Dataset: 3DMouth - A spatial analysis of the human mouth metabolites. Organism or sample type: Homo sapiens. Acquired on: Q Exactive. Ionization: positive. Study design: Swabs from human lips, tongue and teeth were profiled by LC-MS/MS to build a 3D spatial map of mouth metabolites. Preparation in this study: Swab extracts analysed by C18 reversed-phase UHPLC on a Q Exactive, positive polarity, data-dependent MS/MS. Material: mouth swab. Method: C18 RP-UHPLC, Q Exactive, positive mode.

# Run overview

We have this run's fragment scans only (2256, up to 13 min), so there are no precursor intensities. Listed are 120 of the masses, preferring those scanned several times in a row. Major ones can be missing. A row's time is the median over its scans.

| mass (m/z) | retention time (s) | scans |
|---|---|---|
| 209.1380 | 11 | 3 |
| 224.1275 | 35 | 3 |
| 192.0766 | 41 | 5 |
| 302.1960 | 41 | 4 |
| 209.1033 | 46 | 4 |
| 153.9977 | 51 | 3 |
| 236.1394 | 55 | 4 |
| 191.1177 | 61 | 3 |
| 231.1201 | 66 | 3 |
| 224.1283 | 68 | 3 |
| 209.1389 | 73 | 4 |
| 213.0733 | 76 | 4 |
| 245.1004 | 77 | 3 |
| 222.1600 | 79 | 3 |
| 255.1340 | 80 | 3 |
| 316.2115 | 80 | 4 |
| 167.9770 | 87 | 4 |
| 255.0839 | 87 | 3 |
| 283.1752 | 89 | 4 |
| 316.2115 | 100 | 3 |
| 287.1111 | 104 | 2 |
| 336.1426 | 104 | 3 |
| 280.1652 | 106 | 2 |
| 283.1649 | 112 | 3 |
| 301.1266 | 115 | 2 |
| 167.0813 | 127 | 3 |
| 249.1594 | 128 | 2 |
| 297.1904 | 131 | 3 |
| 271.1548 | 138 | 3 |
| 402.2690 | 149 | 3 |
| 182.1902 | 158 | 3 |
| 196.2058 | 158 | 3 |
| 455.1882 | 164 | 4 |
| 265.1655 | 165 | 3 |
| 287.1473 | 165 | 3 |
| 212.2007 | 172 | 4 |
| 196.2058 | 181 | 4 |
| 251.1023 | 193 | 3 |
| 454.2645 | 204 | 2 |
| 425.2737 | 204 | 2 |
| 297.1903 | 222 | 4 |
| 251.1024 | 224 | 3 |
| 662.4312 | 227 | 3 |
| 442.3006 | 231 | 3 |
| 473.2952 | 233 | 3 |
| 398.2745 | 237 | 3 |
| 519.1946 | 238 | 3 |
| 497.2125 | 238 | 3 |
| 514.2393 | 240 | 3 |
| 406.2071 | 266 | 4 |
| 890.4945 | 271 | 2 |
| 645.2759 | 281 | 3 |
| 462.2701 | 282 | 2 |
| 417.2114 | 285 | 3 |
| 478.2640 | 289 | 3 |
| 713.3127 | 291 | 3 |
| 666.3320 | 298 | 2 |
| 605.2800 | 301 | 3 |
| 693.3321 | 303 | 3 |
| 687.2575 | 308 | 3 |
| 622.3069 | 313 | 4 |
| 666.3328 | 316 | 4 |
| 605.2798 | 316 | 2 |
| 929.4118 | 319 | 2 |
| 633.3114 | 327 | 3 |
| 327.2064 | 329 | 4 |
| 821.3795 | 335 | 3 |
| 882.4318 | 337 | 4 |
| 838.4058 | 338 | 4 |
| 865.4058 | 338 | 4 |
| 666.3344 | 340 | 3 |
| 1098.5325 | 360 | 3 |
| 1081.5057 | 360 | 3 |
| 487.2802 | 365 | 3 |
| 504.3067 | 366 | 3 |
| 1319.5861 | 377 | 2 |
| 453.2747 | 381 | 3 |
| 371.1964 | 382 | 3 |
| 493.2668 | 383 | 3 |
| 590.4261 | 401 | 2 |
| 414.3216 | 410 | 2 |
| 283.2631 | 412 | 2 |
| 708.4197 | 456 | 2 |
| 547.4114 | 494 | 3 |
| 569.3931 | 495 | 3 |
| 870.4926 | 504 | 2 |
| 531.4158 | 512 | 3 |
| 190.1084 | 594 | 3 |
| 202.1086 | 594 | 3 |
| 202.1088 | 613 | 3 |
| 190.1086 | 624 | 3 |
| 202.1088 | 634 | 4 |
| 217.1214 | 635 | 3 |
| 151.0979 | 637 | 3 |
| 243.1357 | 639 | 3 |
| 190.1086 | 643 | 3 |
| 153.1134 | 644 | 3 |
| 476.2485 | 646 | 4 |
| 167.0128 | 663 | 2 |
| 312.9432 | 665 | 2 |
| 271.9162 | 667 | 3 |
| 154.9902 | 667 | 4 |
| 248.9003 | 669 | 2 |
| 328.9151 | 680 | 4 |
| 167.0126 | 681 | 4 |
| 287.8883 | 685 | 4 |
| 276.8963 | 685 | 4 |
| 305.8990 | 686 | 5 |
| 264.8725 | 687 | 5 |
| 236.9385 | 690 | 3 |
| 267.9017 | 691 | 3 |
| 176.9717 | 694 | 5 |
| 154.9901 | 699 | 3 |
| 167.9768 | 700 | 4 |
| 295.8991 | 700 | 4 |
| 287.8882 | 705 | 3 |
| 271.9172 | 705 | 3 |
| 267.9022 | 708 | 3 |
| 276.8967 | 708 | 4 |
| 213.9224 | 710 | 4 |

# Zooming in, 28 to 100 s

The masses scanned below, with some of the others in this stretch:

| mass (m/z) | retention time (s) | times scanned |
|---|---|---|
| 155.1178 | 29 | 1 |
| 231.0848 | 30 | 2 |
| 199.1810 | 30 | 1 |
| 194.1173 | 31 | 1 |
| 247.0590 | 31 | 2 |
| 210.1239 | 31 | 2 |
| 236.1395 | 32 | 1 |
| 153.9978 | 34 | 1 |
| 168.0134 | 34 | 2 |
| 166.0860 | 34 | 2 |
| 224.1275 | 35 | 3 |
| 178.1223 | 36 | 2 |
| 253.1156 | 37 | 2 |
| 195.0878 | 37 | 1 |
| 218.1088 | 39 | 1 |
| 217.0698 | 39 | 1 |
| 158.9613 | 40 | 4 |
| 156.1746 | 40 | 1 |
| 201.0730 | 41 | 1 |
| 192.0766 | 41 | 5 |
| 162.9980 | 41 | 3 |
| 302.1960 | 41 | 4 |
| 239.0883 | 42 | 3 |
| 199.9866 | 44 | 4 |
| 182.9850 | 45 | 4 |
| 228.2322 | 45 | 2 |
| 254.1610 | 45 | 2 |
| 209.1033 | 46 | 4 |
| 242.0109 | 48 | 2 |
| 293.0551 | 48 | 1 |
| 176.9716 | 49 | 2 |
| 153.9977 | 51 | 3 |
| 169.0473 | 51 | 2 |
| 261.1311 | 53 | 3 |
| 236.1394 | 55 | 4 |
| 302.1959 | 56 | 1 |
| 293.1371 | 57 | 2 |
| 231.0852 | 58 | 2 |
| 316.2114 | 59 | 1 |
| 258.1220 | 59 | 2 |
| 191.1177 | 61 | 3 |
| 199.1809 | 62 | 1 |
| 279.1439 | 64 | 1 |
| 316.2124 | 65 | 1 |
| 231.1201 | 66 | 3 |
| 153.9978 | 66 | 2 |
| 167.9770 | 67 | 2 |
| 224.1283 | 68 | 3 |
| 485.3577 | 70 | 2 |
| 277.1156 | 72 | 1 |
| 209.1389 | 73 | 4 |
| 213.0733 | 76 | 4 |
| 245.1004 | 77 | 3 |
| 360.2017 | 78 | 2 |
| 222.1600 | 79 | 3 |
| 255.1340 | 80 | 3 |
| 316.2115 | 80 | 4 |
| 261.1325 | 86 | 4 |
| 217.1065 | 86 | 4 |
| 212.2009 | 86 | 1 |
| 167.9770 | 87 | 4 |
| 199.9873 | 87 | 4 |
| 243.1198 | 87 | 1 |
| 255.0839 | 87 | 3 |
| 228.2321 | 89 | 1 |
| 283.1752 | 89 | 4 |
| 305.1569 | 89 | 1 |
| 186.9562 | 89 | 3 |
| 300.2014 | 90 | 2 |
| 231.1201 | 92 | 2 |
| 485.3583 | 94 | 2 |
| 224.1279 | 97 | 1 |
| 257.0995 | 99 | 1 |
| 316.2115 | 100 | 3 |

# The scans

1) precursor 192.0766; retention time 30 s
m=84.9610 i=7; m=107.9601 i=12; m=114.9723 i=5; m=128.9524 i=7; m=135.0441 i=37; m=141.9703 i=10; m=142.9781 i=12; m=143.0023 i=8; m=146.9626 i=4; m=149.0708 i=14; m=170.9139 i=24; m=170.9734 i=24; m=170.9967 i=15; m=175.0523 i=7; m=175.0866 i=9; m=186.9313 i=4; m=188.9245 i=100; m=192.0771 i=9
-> Precursor loses HNCO to 149.0708. Peaks explained: 149.0708 C8H9N2O+, 135.0441 C8H7O2+. Likely formula C9H9N3O2 ([M+H]+, ion C9H10N3O2+). Some main peaks are unassigned, so the spectrum may be mixed.

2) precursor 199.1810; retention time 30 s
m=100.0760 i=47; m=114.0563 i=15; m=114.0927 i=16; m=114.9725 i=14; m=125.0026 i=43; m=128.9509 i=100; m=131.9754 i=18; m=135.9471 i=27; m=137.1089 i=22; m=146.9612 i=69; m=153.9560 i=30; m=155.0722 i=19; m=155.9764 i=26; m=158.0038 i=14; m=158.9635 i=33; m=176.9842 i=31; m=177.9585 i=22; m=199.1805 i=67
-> Best ion formula, uncertain: C11H23N2O+. Another ion of the same compound would help confirm this. Some main peaks are unassigned, so the spectrum may be mixed.

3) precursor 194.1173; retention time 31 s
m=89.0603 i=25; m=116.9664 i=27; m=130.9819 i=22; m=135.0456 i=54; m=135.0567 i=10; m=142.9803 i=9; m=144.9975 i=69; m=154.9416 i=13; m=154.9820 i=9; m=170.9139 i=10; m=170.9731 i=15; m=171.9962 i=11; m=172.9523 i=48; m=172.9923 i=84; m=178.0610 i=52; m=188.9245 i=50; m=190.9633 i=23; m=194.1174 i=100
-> Best ion formula, uncertain: C11H16NO2+. Some main peaks are unassigned, so the spectrum may be mixed.

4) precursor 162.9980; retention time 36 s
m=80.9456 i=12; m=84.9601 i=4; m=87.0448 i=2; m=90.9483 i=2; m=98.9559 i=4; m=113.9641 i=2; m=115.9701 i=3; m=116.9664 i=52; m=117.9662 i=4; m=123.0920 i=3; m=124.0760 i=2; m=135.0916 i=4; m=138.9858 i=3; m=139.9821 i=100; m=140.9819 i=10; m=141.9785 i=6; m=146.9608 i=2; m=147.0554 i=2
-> Reads as inorganic or metal-containing ion. Confidence 0.80.

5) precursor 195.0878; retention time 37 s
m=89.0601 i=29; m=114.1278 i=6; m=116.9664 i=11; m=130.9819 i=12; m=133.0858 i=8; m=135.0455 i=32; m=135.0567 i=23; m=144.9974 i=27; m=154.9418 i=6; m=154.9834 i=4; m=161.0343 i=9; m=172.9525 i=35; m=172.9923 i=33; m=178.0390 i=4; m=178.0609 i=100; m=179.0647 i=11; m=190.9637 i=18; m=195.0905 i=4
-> Precursor loses NH3 to 178.0609. Peaks explained: 178.0609 C8H8N3O2+, 135.0567 C7H7N2O+. The ion is C8H11N4O2+.

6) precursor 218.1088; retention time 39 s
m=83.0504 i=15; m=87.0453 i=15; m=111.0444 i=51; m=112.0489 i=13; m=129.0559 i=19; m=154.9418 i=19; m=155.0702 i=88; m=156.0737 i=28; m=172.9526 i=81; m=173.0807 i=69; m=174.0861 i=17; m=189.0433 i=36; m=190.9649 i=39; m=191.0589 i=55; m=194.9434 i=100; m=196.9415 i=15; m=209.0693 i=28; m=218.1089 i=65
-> Best ion formula, uncertain: C10H17O5+. The selected precursor is its M+1 isotope peak.

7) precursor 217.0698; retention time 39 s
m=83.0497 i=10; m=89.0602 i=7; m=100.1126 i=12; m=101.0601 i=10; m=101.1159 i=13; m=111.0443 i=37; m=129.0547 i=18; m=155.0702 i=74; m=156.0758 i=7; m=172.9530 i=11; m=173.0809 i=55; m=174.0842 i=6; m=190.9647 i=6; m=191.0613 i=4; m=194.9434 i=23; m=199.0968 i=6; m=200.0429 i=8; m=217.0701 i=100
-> Precursor loses NH3 to 200.0429, CO2 to 173.0809. Best ion formula, uncertain: C8H10N4NaO2+. Another ion of the same compound would help confirm this. Confidence 0.90.

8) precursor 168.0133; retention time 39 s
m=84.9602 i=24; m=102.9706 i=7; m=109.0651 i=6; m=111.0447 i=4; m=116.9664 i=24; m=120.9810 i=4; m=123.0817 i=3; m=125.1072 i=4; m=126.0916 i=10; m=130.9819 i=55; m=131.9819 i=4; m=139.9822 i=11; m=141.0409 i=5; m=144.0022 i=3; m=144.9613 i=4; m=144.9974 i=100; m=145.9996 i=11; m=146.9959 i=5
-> Reads as inorganic or metal-containing ion. A better scan would help confirm this. Confidence 0.78.

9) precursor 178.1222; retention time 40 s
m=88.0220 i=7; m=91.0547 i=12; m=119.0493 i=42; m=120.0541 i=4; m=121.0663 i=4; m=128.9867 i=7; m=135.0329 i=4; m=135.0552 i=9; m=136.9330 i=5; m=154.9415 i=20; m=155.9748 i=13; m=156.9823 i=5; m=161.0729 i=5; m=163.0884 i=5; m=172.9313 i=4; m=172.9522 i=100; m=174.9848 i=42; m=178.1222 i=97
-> Precursor loses C3H9N to 119.0493. Peaks explained: 119.0493 C8H7O+, 91.0547 C7H7+. Best ion formula, uncertain: C11H16NO+. Some main peaks are unassigned, so the spectrum may be mixed.

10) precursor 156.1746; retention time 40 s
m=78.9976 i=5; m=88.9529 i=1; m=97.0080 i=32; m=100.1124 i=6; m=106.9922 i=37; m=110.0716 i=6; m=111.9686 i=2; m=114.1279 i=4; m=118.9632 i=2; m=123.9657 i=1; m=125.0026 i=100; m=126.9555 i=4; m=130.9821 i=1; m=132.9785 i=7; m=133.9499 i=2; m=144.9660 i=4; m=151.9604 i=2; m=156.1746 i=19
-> The ion is C10H22N+. Some main peaks are unassigned, so the spectrum may be mixed.

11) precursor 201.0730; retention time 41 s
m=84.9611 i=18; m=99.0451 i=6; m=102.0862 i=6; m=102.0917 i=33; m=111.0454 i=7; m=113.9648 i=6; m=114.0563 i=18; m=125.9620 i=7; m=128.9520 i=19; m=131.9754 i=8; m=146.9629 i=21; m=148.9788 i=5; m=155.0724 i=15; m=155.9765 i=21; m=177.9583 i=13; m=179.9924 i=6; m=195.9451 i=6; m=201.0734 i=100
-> Best ion formula, uncertain: C7H14NaO5+. The call may need more than this one scan. Some main peaks are unassigned, so the spectrum may be mixed.

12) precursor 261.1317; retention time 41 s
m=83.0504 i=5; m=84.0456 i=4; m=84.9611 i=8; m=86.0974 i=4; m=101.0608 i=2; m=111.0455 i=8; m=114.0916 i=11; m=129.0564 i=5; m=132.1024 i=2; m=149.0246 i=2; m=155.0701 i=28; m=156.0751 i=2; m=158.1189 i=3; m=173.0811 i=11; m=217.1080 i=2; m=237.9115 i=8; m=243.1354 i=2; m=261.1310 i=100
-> Probably not a sample metabolite as such: magnesium adduct ion, MgC12H19N3O2+. Confidence 0.65.

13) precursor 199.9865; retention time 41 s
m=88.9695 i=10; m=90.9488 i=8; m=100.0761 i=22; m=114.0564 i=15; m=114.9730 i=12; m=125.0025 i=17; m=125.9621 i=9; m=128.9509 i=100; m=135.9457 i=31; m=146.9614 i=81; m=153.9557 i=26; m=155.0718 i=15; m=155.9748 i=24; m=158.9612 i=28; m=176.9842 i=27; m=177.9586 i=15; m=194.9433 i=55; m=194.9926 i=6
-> Reads as inorganic or metal-containing ion. Confidence 0.80.

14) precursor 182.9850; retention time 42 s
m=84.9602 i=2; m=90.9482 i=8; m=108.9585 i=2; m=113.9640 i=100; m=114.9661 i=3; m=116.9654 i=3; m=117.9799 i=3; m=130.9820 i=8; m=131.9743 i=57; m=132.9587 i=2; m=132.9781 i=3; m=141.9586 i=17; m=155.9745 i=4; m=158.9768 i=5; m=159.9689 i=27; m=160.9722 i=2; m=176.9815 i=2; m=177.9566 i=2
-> Reads as inorganic or metal-containing ion. Confidence 0.80.

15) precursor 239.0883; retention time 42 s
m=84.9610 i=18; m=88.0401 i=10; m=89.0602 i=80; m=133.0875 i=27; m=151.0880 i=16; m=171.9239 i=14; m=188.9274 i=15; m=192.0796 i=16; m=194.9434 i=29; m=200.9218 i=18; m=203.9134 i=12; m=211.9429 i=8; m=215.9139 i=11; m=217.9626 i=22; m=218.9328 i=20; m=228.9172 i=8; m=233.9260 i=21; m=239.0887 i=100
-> Best ion formula, uncertain: C10H16NaO5+. Another ion of the same compound would help confirm this. Some main peaks are unassigned, so the spectrum may be mixed.

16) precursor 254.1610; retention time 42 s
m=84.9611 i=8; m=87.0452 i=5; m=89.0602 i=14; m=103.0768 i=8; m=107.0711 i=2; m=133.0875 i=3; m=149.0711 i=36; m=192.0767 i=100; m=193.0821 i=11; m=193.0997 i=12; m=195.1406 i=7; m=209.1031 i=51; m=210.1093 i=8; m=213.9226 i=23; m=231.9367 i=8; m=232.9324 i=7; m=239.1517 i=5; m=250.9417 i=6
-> Precursor loses C2H7N to 209.1031. By mass alone: 103.0768 C5H11O2+, 89.0602 C4H9O2+. No confident formula. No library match.

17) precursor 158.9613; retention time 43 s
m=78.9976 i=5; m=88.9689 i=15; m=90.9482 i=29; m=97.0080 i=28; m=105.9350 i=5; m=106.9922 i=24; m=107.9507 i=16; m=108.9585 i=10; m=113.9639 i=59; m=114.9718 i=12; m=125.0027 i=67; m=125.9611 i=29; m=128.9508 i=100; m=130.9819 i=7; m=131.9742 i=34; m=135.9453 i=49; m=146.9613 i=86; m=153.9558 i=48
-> Reads as salt cluster ion. Confidence 0.80.

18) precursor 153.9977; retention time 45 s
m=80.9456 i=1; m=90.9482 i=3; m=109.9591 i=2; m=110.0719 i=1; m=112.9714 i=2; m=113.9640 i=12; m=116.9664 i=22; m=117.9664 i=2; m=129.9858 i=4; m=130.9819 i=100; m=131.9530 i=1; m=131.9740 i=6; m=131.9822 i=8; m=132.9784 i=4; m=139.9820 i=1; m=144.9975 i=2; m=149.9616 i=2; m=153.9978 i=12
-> Reads as inorganic or metal-containing ion. Confidence 0.80.

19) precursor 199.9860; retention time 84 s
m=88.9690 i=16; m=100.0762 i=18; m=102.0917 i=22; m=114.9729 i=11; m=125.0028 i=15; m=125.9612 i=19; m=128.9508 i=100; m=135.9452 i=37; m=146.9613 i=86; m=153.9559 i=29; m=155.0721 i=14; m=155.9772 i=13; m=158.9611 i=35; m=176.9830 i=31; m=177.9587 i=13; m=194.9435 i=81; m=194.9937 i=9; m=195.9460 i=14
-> Reads as inorganic or metal-containing ion. Confidence 0.80.

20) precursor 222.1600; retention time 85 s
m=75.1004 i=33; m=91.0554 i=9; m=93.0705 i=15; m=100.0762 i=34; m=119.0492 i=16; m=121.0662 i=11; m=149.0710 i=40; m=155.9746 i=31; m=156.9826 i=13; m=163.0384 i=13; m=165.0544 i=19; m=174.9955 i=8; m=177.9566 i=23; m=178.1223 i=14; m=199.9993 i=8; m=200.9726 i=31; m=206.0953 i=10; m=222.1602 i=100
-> Assigned ions: 149.0710 C8H9N2O+, 100.0762 C5H10NO+. Likely formula C12H19N3O ([M+H]+, ion C12H20N3O+).

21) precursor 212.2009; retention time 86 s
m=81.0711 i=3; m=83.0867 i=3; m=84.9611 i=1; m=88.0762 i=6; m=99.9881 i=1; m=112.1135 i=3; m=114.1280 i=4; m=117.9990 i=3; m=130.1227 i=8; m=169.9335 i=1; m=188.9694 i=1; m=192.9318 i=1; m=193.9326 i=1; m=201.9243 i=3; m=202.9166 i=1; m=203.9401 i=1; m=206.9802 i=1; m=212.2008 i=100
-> Likely formula C13H25NO ([M+H]+, ion C13H26NO+). Confidence 0.88.

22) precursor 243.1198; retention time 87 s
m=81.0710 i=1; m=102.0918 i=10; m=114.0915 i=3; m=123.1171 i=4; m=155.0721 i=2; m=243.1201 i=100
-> Best ion formula, uncertain: C10H20NaO5+. Another ion of the same compound would help confirm this.

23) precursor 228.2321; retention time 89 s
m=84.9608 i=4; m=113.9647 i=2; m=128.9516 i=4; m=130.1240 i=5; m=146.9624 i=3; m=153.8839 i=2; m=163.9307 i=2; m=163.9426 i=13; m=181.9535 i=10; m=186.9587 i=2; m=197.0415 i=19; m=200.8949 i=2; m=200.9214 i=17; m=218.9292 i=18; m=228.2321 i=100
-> Best ion formula, uncertain: C14H30NO+. A better scan would help confirm this.

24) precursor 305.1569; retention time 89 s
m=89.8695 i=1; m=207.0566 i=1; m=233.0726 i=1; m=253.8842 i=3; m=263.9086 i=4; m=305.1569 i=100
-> Best ion formula, uncertain: C12H26NaO7+. A better scan would help confirm this.

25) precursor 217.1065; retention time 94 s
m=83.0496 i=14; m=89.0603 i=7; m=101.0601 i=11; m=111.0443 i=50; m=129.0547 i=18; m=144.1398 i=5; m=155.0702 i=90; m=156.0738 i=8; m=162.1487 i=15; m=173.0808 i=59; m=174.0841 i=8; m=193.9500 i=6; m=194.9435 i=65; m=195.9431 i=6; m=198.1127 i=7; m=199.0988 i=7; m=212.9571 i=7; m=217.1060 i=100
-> [M+H]+ of C10H16O5; best candidate, uncertain: Lactone G (AA-DEG), O=C1CCCCC(=O)OCCOCCO1. A better scan would help confirm this. Confidence 0.58.
Possible structures for C10H16O5 [M+H]+ (probability): Lactone G (AA-DEG), O=C1CCCCC(=O)OCCOCCO1: 0.58 | something else: 0.42

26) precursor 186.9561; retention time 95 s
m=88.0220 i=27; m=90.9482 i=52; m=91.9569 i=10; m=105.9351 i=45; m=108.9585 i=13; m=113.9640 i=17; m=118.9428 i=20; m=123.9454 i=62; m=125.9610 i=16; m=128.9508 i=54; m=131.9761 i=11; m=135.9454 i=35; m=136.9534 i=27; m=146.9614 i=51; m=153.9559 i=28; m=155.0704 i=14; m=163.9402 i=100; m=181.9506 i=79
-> Reads as inorganic or metal-containing ion. Confidence 0.80.

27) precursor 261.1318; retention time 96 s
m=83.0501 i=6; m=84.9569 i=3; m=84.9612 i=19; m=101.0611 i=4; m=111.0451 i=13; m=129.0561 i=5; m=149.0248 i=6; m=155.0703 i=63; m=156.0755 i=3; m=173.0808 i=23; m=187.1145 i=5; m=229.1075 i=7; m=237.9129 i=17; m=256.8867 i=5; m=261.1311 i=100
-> Probably not a sample metabolite as such: magnesium adduct ion, MgC12H19N3O2+. Confidence 0.65.

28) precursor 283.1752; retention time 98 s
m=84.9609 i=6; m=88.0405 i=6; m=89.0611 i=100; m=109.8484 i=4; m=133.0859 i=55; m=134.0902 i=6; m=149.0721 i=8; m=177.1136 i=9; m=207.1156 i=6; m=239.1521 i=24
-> [M+H]+ of C12H26O7, probably Hexaethylene glycol, OCCOCCOCCOCCOCCOCCO. Confidence 0.88. Likely class: Organooxygen compounds.
Possible structures for C12H26O7 [M+H]+ (probability): Hexaethylene glycol, OCCOCCOCCOCCOCCOCCO: 0.88 | something else: 0.12

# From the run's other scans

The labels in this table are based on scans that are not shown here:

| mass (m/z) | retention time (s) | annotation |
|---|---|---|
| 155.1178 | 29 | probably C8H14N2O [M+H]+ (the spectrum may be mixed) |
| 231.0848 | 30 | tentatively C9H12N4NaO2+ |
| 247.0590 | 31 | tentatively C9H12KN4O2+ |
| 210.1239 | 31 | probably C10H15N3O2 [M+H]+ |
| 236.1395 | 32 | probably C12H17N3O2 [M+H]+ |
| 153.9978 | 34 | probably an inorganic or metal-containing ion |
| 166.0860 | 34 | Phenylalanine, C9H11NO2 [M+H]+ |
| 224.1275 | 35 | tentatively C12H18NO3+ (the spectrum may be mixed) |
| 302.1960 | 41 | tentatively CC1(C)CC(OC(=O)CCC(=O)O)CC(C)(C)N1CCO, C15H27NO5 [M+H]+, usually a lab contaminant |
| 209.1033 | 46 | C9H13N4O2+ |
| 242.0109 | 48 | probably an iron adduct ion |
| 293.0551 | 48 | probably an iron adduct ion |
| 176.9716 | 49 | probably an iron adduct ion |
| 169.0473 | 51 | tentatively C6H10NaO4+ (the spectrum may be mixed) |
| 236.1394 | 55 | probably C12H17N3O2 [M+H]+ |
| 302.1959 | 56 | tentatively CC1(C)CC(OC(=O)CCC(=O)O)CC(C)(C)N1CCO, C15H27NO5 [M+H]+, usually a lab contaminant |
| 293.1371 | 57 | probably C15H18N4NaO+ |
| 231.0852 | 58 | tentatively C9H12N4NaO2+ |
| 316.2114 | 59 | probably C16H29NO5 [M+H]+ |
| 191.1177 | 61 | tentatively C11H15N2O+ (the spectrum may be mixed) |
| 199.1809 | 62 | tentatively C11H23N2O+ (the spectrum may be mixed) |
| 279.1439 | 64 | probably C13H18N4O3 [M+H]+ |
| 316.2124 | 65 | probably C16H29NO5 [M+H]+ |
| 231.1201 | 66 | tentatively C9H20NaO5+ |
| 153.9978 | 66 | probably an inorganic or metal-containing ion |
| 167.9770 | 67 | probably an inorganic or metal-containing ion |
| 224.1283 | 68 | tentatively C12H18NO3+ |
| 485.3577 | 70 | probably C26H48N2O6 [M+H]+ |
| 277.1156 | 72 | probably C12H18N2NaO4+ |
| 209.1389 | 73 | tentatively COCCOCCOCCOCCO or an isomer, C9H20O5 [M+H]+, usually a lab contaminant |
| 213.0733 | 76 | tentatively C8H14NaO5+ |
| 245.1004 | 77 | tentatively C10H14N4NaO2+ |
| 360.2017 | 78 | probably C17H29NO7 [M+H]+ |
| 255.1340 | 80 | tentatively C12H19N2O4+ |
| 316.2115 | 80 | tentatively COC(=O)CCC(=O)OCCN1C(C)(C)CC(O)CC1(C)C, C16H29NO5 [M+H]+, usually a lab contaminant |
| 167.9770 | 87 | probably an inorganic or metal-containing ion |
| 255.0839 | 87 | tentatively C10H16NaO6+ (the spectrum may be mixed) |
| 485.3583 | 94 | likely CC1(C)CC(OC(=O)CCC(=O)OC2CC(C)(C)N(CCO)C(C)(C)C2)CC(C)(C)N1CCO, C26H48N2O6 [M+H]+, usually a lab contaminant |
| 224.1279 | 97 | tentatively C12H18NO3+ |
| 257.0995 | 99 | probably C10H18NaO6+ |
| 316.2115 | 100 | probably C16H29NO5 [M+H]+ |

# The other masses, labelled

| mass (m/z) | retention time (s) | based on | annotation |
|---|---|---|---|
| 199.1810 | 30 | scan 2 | tentatively C11H23N2O+ (the spectrum may be mixed) |
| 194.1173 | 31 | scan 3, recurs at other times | tentatively C11H16NO2+ (the spectrum may be mixed) (perhaps background, or a peak's tail) |
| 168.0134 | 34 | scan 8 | probably an inorganic or metal-containing ion |
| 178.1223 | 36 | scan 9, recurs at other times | tentatively C11H16NO+ (the spectrum may be mixed) (perhaps background, or a peak's tail) |
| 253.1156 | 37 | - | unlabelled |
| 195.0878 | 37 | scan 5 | probably C8H11N4O2+ |
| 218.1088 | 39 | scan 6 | perhaps an isotope peak of C10H17O5+ |
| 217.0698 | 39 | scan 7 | tentatively C8H10N4NaO2+ |
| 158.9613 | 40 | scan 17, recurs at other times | probably a salt cluster ion (perhaps background, or a peak's tail) |
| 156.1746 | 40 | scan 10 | probably C10H22N+ (the spectrum may be mixed) |
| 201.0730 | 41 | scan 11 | tentatively C7H14NaO5+ (the spectrum may be mixed) |
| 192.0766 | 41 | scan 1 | probably C9H9N3O2 [M+H]+ (the spectrum may be mixed) |
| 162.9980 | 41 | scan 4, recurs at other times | probably an inorganic or metal-containing ion (perhaps background, or a peak's tail) |
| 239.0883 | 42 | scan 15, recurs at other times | tentatively C10H16NaO5+ (the spectrum may be mixed) (perhaps background, or a peak's tail) |
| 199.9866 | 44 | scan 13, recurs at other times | probably an inorganic or metal-containing ion (perhaps background, or a peak's tail) |
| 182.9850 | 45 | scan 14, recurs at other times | probably an inorganic or metal-containing ion (perhaps background, or a peak's tail) |
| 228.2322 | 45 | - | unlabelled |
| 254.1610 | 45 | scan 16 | unlabelled |
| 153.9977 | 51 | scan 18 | probably an inorganic or metal-containing ion |
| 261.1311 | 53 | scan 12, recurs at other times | probably a magnesium adduct ion (perhaps background, or a peak's tail) |
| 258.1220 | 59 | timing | probably [M+Na]+ of the molecule that gives 236.1394 (C12H17N3O2) |
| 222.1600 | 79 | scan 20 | probably C12H19N3O [M+H]+ |
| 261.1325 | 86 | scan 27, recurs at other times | probably a magnesium adduct ion (perhaps background, or a peak's tail) |
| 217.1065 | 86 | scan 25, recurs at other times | tentatively Lactone G (AA-DEG), C10H16O5 [M+H]+, usually a lab contaminant (perhaps background, or a peak's tail) |
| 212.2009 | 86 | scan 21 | probably C13H25NO [M+H]+ |
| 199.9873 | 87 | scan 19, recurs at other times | probably an inorganic or metal-containing ion (perhaps background, or a peak's tail) |
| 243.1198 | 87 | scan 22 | tentatively C10H20NaO5+ |
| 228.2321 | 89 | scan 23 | tentatively C14H30NO+ |
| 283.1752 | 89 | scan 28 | likely Hexaethylene glycol, C12H26O7 [M+H]+, usually a lab contaminant |
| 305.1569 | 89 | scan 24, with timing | probably [M+Na]+ of the molecule that gives 283.1752 (likely Hexaethylene glycol), usually a lab contaminant |
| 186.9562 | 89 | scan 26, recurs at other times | probably an inorganic or metal-containing ion (perhaps background, or a peak's tail) |
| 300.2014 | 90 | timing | probably [M+NH4]+ of the molecule that gives 283.1752 (likely Hexaethylene glycol), usually a lab contaminant |
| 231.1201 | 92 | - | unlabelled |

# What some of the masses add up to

- At 55 s, 2 masses probably come from one molecule, C12H17N3O2: 236.1394 [M+H]+ and 258.1220 [M+Na]+.
- At 89 s, 3 masses probably come from one molecule, likely Hexaethylene glycol (C12H26O7), usually a lab contaminant: 283.1752 [M+H]+, 305.1569 [M+Na]+ and 300.2014 [M+NH4]+.